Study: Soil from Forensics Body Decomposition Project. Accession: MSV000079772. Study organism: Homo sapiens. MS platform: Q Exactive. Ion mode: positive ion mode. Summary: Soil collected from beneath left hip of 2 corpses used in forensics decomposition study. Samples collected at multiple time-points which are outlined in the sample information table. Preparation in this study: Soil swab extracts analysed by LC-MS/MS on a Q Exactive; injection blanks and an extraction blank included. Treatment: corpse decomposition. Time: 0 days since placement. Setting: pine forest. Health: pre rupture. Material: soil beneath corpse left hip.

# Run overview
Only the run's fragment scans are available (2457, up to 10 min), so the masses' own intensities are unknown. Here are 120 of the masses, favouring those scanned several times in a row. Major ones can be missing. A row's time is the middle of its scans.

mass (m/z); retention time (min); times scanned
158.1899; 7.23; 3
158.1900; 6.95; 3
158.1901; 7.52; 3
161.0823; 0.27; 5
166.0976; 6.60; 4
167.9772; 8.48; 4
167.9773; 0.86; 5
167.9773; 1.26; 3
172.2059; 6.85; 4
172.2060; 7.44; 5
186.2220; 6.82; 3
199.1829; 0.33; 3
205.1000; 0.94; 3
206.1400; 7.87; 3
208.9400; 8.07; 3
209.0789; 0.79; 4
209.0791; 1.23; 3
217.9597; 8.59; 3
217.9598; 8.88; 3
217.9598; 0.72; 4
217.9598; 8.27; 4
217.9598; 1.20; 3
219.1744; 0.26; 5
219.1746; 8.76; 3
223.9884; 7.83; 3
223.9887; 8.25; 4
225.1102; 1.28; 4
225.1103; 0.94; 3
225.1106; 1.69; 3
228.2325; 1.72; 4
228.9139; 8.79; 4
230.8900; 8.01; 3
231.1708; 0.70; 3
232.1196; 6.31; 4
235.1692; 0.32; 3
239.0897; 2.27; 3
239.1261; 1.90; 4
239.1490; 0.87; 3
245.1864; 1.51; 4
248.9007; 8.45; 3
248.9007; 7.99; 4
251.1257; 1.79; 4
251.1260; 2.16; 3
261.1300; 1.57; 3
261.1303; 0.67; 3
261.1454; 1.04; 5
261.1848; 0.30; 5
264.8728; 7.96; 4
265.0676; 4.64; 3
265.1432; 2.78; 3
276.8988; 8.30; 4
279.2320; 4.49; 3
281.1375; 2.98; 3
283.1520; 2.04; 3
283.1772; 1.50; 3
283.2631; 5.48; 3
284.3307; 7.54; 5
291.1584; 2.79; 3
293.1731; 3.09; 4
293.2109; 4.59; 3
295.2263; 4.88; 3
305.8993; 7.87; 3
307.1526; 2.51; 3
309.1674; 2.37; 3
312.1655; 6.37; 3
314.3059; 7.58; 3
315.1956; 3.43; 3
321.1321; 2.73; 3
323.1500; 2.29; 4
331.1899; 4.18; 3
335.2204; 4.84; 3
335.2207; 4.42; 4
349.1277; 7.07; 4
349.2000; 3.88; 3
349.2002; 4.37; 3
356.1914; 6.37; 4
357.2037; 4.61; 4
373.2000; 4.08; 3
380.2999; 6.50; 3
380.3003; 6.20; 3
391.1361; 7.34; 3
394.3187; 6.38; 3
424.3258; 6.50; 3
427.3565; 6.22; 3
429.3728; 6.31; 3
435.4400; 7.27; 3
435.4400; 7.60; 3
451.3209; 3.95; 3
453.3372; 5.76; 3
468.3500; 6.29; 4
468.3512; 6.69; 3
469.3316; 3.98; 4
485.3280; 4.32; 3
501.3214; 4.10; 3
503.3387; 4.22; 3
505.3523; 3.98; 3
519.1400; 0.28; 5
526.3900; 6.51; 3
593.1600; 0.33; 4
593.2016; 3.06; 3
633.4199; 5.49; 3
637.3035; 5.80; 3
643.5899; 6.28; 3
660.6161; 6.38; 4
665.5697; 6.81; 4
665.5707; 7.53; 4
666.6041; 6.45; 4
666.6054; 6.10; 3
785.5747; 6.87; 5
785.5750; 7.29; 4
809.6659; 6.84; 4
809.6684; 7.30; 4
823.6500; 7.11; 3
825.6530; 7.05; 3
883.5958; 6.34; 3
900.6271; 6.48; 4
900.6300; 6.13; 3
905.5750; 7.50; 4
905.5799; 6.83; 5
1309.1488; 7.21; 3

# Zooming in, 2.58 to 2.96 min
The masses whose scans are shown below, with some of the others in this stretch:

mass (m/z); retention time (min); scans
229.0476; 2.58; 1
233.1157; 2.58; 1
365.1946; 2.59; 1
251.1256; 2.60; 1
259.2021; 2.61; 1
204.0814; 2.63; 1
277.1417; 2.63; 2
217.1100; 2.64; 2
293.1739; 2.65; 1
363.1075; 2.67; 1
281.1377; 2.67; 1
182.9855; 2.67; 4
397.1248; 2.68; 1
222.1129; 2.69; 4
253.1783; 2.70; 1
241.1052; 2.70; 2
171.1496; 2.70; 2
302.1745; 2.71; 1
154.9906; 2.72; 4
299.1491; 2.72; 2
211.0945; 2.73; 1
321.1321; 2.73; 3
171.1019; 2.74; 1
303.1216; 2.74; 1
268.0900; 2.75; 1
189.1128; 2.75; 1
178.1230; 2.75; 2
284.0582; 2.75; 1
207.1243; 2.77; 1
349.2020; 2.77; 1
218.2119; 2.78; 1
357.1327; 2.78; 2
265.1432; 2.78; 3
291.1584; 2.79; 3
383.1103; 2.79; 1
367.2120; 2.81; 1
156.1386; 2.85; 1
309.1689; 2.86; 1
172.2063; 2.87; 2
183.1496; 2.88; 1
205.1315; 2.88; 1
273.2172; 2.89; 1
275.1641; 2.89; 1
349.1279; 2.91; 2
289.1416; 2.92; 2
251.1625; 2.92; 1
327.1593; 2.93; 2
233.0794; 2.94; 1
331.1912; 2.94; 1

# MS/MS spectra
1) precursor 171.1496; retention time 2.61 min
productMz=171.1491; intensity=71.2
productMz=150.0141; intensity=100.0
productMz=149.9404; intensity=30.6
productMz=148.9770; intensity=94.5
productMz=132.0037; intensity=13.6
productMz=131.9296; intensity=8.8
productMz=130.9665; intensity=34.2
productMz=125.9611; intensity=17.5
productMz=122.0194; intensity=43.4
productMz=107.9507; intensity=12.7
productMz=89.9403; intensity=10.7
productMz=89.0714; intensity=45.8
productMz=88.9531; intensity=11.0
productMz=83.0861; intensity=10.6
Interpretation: Tentative composition C9H19N2O+. This spectrum alone may not be enough to confirm it. Much of the strong signal is not assigned to this ion.

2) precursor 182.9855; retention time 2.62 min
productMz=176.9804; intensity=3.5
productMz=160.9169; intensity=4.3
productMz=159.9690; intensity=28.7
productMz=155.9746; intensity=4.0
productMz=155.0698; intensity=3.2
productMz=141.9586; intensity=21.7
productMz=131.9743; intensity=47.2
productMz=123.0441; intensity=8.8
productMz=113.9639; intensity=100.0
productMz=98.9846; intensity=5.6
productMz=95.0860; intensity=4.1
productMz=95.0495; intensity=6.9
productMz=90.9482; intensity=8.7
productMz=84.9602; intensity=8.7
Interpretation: Likely inorganic or metal-containing ion. Estimated probability 0.80.

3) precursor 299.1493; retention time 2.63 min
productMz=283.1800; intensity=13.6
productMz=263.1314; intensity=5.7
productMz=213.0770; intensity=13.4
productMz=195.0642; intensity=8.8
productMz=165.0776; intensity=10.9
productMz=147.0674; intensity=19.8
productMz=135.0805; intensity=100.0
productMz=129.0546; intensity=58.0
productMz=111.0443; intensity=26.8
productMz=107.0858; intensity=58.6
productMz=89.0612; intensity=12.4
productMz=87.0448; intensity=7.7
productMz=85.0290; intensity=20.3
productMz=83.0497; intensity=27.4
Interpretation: Ion C15H23O6+, likely [M+H]+ of C15H22O6; structure open. Estimated probability 0.96.
Candidates for C15H22O6 [M+H]+, with the chance of each:
  17% Cc1ccc(C2OCC(O)C(C(O)C(O)CO)O2)cc1C
  8% Cc1ccc(C2OC(CO)C(O)C(C(O)CO)O2)cc1C
  6% Cc1ccc(C2OCC(O)C(C(O)C(O)CO)O2)c(C)c1
  69% something else
Peak formulas, by exact mass:
  83.0497: C5H7O+
  85.0290: C4H5O2+
  87.0448: C4H7O2+
  107.0858: C8H11+ (C7H12O6 lost)
  111.0443: C6H7O2+ (C9H16O4 lost)
  129.0546: C6H9O3+ (C9H14O3 lost)
  135.0805: C9H11O+ (C6H12O5 lost)
  195.0642: C10H11O4+ (C5H12O2 lost)
  213.0770: C10H13O5+ (C5H10O lost)

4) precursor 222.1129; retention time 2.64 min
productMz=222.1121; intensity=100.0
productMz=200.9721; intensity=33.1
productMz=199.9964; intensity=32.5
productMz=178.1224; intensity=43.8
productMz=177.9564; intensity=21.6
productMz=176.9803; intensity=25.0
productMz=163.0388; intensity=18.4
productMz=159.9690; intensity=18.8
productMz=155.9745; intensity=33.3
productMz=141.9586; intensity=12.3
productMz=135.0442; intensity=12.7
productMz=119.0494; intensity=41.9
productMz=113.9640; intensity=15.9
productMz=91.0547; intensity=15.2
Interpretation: The ion is C12H16NO3+.

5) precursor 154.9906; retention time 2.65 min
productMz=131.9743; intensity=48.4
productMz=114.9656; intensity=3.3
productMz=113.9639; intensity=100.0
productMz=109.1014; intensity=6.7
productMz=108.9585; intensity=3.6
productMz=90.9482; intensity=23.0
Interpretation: Likely iron adduct ion: FeC4H7N2O+. Estimated probability 0.92.

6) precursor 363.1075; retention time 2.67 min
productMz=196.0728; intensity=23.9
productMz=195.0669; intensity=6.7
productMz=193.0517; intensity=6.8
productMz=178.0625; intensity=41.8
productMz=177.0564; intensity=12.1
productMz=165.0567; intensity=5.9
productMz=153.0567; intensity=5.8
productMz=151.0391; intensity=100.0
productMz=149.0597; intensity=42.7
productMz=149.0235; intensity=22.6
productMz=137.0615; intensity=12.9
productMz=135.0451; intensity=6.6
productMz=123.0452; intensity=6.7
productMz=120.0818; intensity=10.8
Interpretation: Small ions: 123.0452 C7H7O2+, 120.0818 C8H10N+. No confident formula. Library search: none.

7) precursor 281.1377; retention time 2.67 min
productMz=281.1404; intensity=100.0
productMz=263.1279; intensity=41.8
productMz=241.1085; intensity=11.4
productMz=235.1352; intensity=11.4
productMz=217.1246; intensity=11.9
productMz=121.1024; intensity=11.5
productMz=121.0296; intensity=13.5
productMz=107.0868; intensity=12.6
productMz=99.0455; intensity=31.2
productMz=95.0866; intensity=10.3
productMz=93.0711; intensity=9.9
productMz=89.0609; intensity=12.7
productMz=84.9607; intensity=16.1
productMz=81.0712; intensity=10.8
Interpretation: The ion is C15H21O5+. Estimated probability 0.94.
Candidates for C15H20O5 [M+H]+, with the chance of each:
  6% CC12CCC(C(=CC(CC(=O)O)C(=O)O)C1=O)C2(C)C
  4% Phaseic acid, CC(C=CC1(O)C2(C)COC1(C)CC(=O)C2)=CC(=O)O
  90% something else
Peak formulas, by exact mass:
  81.0712: C6H9+
  89.0609: C4H9O2+ (C11H12O3 lost)
  93.0711: C7H9+ (C8H12O5 lost)
  95.0866: C7H11+ (C8H10O5 lost)
  107.0868: C8H11+ (C7H10O5 lost)
  121.0296: C7H5O2+ (C8H16O3 lost)
  241.1085: C12H17O5+ (C3H4 lost)
  263.1279: C15H19O4+ (H2O lost)
  281.1404: precursor

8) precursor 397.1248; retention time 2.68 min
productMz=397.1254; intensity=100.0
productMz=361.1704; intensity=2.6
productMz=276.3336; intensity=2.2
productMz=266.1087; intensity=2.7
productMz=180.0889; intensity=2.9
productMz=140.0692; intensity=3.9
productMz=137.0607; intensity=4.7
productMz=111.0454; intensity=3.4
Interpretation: The ion is C20H22NaO7+. This ion alone may not settle the call.

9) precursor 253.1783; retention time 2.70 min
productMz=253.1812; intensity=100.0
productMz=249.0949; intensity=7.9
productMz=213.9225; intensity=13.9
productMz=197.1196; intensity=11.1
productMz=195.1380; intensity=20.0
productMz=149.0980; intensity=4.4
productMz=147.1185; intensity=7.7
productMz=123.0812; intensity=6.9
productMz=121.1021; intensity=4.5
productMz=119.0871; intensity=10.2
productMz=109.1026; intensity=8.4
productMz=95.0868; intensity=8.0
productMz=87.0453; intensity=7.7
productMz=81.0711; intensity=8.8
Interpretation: Tentative composition C15H25O3+. Estimated probability 0.72.
Peak formulas, by exact mass:
  81.0711: C6H9+ (C9H16O3 lost)
  87.0453: C4H7O2+ (C11H18O lost)
  95.0868: C7H11+ (C8H14O3 lost)
  123.0812: C8H11O+ (C7H14O2 lost)
  195.1380: C12H19O2+ (C3H6O lost)
  253.1812: precursor

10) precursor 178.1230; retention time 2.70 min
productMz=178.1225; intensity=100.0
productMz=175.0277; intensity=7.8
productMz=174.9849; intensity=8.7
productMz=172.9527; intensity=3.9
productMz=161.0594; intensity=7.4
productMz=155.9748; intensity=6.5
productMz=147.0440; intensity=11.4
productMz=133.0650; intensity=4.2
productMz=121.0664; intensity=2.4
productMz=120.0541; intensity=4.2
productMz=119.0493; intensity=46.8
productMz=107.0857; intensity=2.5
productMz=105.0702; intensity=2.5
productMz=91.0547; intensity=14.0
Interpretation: The ion is C11H16NO+. Estimated probability 1.00.
Peak formulas, by exact mass:
  91.0547: C7H7+ (C4H9NO lost)
  105.0702: C8H9+ (C3H7NO lost)
  107.0857: C8H11+ (C3H5NO lost)
  119.0493: C8H7O+ (C3H9N lost)
  133.0650: C9H9O+ (C2H7N lost)
  178.1225: precursor

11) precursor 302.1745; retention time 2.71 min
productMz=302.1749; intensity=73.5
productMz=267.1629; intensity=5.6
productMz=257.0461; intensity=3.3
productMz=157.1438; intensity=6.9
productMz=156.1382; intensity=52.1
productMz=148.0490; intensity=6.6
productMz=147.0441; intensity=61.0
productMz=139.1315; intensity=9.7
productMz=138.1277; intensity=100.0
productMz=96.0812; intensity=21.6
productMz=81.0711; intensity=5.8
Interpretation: Formula candidates: C18H24NO3+, score 0.84. If right, neutral C18H23NO3, [M+H]+. If C18H24NO3+: peaks explained: 156.1382 C9H18NO+, 147.0441 C9H7O2+, 138.1277 C9H16N+, 96.0812 C6H10N+, 81.0711 C6H9+. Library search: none. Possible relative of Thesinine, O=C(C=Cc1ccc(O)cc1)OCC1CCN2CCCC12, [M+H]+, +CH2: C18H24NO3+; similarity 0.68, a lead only.

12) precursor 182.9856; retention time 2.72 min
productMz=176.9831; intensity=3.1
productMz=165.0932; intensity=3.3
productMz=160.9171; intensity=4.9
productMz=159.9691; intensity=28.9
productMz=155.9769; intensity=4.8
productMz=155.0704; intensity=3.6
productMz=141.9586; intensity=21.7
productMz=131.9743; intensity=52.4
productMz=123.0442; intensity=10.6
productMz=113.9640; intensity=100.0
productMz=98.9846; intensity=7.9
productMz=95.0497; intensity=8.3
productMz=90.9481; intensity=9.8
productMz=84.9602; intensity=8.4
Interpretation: Likely inorganic or metal-containing ion. Estimated probability 0.80.

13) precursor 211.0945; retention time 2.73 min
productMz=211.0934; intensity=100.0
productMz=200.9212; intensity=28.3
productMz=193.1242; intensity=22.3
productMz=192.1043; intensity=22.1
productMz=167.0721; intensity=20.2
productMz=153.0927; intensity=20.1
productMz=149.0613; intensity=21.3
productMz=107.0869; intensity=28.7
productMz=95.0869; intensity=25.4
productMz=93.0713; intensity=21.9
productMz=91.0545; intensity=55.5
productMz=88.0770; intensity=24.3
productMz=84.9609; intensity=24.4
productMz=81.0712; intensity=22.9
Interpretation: Small ions: 81.0712 C6H9+. No confident formula. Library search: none.

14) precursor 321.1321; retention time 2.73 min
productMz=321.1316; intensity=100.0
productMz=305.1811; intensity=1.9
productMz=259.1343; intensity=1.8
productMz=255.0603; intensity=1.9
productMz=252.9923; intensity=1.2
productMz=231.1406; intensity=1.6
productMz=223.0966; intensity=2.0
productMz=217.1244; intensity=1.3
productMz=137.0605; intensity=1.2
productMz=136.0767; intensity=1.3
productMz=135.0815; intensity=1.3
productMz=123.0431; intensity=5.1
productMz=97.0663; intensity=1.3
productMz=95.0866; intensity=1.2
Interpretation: Appears at about the same time as scan 3, and together they fit one molecule, C15H22O6, as [M+H]+ there and [M+Na]+ here. Going by this scan only: Small ions: 136.0767 C8H10NO+, 135.0815 C9H11O+, 95.0866 C7H11+. No confident formula. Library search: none.

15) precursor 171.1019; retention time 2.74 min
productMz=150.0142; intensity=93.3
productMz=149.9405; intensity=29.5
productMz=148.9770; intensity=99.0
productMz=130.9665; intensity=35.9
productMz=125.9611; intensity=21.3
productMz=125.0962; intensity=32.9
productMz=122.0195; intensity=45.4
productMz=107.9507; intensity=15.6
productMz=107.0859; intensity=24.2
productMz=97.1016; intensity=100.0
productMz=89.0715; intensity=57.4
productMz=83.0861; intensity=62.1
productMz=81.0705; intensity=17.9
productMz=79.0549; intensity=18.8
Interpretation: Ion C9H15O3+, likely [M+H]+ of C9H14O3; structure open. Much of the strong signal is not assigned to this ion.

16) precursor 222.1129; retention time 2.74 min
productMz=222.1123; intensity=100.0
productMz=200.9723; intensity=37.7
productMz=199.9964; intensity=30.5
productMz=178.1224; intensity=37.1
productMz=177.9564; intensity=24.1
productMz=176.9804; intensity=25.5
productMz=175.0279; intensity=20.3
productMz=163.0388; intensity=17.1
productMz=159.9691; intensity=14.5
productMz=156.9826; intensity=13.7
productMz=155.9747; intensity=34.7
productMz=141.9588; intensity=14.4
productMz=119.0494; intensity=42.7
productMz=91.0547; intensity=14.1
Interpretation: The ion is C12H16NO3+.

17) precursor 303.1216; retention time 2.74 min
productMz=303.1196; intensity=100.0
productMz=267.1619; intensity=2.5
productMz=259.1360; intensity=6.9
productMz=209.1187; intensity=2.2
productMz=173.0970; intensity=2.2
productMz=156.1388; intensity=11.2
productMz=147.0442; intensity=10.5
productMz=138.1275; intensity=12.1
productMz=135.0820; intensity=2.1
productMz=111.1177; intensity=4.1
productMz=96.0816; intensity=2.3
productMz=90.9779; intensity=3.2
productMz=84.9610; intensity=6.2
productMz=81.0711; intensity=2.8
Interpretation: Tentative composition C15H20NaO5+. This scan alone may not settle the call.

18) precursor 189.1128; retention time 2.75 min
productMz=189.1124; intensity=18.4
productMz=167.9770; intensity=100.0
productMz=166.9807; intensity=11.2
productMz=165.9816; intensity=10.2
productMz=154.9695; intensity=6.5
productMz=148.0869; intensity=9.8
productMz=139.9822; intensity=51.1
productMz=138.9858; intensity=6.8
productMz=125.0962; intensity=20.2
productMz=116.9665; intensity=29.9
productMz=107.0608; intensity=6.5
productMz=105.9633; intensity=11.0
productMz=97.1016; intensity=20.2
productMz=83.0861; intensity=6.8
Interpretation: Tentative composition C9H17O4+. Much of the strong signal is not assigned to this ion.

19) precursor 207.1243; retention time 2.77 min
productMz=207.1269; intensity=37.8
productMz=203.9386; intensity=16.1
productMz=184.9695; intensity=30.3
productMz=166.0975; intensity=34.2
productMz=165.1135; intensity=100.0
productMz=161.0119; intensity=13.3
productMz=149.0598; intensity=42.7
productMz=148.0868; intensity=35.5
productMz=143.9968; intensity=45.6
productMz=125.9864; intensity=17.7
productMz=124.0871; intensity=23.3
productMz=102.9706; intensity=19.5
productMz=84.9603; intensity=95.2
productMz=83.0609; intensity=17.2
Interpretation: The ion is C10H15N4O+. This scan alone may not settle the call.

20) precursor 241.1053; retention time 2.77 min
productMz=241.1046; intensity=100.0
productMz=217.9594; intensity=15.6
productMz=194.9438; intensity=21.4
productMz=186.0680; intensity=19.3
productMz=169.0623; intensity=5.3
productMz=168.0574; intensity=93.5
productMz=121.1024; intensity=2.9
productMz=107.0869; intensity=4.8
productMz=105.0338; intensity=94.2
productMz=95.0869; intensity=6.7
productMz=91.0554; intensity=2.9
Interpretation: Formula candidates: C12H17O5+, score 0.34. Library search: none.

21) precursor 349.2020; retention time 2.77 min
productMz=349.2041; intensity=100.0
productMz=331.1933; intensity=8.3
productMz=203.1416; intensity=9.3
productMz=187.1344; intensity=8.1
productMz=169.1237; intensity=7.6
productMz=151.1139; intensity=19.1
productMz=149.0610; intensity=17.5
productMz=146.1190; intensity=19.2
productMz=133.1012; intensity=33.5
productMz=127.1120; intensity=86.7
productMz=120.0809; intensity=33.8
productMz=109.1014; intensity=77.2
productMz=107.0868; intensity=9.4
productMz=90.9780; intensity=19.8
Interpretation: Small ions: 169.1237 C10H17O2+, 120.0809 C8H10N+, 109.1014 C8H13+, 107.0868 C8H11+. No confident formula. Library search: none.

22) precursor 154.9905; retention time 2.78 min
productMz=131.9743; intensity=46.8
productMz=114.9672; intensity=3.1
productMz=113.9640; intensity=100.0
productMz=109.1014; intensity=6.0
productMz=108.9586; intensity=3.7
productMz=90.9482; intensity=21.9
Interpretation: Likely iron adduct ion: FeC4H7N2O+. Estimated probability 0.92.

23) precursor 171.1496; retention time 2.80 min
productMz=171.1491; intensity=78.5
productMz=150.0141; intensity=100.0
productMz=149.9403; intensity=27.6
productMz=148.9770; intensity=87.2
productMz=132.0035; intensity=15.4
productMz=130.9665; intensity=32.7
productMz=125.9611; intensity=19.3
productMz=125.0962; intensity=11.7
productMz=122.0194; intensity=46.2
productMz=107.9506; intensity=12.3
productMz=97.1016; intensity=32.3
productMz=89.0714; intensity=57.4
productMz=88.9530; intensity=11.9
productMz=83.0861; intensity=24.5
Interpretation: Tentative composition C9H19N2O+. This spectrum alone may not be enough to confirm it. Much of the strong signal is not assigned to this ion.

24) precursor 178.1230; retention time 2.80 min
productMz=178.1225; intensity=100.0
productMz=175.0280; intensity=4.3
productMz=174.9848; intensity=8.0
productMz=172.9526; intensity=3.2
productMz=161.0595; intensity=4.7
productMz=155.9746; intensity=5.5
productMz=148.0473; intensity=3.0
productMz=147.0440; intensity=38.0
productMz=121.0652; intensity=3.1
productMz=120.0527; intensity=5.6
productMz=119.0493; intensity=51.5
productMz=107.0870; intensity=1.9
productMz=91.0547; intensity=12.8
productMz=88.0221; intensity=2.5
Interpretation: The ion is C11H16NO+. Estimated probability 1.00.
Peak formulas, by exact mass:
  91.0547: C7H7+ (C4H9NO lost)
  119.0493: C8H7O+ (C3H9N lost)
  121.0652: C8H9O+ (C3H7N lost)
  178.1225: precursor

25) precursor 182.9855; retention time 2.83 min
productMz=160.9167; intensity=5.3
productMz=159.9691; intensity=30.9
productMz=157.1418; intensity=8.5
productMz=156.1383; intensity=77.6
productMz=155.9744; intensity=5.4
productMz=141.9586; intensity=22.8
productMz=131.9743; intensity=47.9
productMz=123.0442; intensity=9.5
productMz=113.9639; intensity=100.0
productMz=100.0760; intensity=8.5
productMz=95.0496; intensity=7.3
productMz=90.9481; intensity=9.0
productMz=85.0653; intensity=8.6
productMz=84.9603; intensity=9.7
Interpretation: Likely inorganic or metal-containing ion. Estimated probability 0.80.

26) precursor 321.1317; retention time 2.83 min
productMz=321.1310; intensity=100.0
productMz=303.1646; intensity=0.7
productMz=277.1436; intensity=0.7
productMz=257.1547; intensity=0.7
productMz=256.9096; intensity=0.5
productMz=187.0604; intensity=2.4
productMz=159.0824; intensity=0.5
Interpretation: Comes out with scan 3, and together they fit one molecule, C15H22O6, as [M+H]+ there and [M+Na]+ here. That would make the ion C15H22NaO6+.

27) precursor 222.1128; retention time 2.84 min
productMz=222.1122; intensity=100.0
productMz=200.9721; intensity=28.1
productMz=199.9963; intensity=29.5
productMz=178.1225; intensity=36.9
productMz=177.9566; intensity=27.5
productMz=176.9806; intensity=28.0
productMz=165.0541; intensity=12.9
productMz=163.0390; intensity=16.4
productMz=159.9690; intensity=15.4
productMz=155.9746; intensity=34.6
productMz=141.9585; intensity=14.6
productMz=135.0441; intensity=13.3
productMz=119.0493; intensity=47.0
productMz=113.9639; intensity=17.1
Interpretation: The ion is C12H16NO3+.

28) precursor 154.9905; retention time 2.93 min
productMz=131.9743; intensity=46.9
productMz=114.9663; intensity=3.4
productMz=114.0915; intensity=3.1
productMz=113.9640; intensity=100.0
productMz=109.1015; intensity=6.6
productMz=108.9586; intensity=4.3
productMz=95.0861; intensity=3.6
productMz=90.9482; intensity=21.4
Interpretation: Likely iron adduct ion: FeC4H7N2O+. Estimated probability 0.92.

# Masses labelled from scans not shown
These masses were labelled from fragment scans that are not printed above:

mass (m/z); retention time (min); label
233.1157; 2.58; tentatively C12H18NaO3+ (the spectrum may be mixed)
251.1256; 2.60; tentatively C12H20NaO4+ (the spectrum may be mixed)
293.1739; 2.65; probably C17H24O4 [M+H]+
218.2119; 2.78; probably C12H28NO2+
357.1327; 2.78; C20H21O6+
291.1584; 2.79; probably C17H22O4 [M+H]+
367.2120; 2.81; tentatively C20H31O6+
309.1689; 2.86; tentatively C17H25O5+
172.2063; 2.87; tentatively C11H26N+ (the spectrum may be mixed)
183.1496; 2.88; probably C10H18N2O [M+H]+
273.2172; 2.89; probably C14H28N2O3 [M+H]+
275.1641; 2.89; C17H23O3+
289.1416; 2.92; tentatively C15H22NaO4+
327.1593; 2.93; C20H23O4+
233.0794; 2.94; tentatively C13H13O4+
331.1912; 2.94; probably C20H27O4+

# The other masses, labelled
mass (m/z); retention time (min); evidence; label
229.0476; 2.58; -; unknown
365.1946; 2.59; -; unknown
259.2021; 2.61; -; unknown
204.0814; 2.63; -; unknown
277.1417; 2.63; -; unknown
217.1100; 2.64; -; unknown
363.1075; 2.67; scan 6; unknown
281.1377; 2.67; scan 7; C15H21O5+
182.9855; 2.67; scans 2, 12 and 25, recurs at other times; probably an inorganic or metal-containing ion (perhaps background, or a peak's tail)
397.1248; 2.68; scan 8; probably C20H22NaO7+
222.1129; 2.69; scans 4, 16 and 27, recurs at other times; probably C12H16NO3+ (perhaps background, or a peak's tail)
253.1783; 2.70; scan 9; tentatively C15H25O3+
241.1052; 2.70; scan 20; unknown
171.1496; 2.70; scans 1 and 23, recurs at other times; tentatively C9H19N2O+ (the spectrum may be mixed) (perhaps background, or a peak's tail)
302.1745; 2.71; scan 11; unknown
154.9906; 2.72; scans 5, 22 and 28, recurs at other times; probably an iron adduct ion (perhaps background, or a peak's tail)
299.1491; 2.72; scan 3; probably C15H22O6 [M+H]+
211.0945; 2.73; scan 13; unknown
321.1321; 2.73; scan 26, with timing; probably [M+Na]+ of the molecule that gives 299.1491 (C15H22O6)
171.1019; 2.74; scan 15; probably C9H14O3 [M+H]+ (the spectrum may be mixed)
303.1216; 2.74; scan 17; tentatively C15H20NaO5+
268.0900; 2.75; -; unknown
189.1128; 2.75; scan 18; tentatively C9H17O4+ (the spectrum may be mixed)
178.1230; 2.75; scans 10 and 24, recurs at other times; C11H16NO+ (perhaps background, or a peak's tail)
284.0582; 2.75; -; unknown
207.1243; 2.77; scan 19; probably C10H15N4O+
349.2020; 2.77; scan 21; unknown
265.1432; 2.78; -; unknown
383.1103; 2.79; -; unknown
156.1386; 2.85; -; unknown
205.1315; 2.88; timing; probably [M+Na]+ of the molecule that gives 183.1496 (C10H18N2O)
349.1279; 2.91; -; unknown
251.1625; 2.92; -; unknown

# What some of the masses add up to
- At 2.72 min, 2 masses probably come from one molecule, C15H22O6: 299.1491 [M+H]+ and 321.1321 [M+Na]+.
- At 2.88 min, 2 masses probably come from one molecule, C10H18N2O: 183.1496 [M+H]+ and 205.1315 [M+Na]+.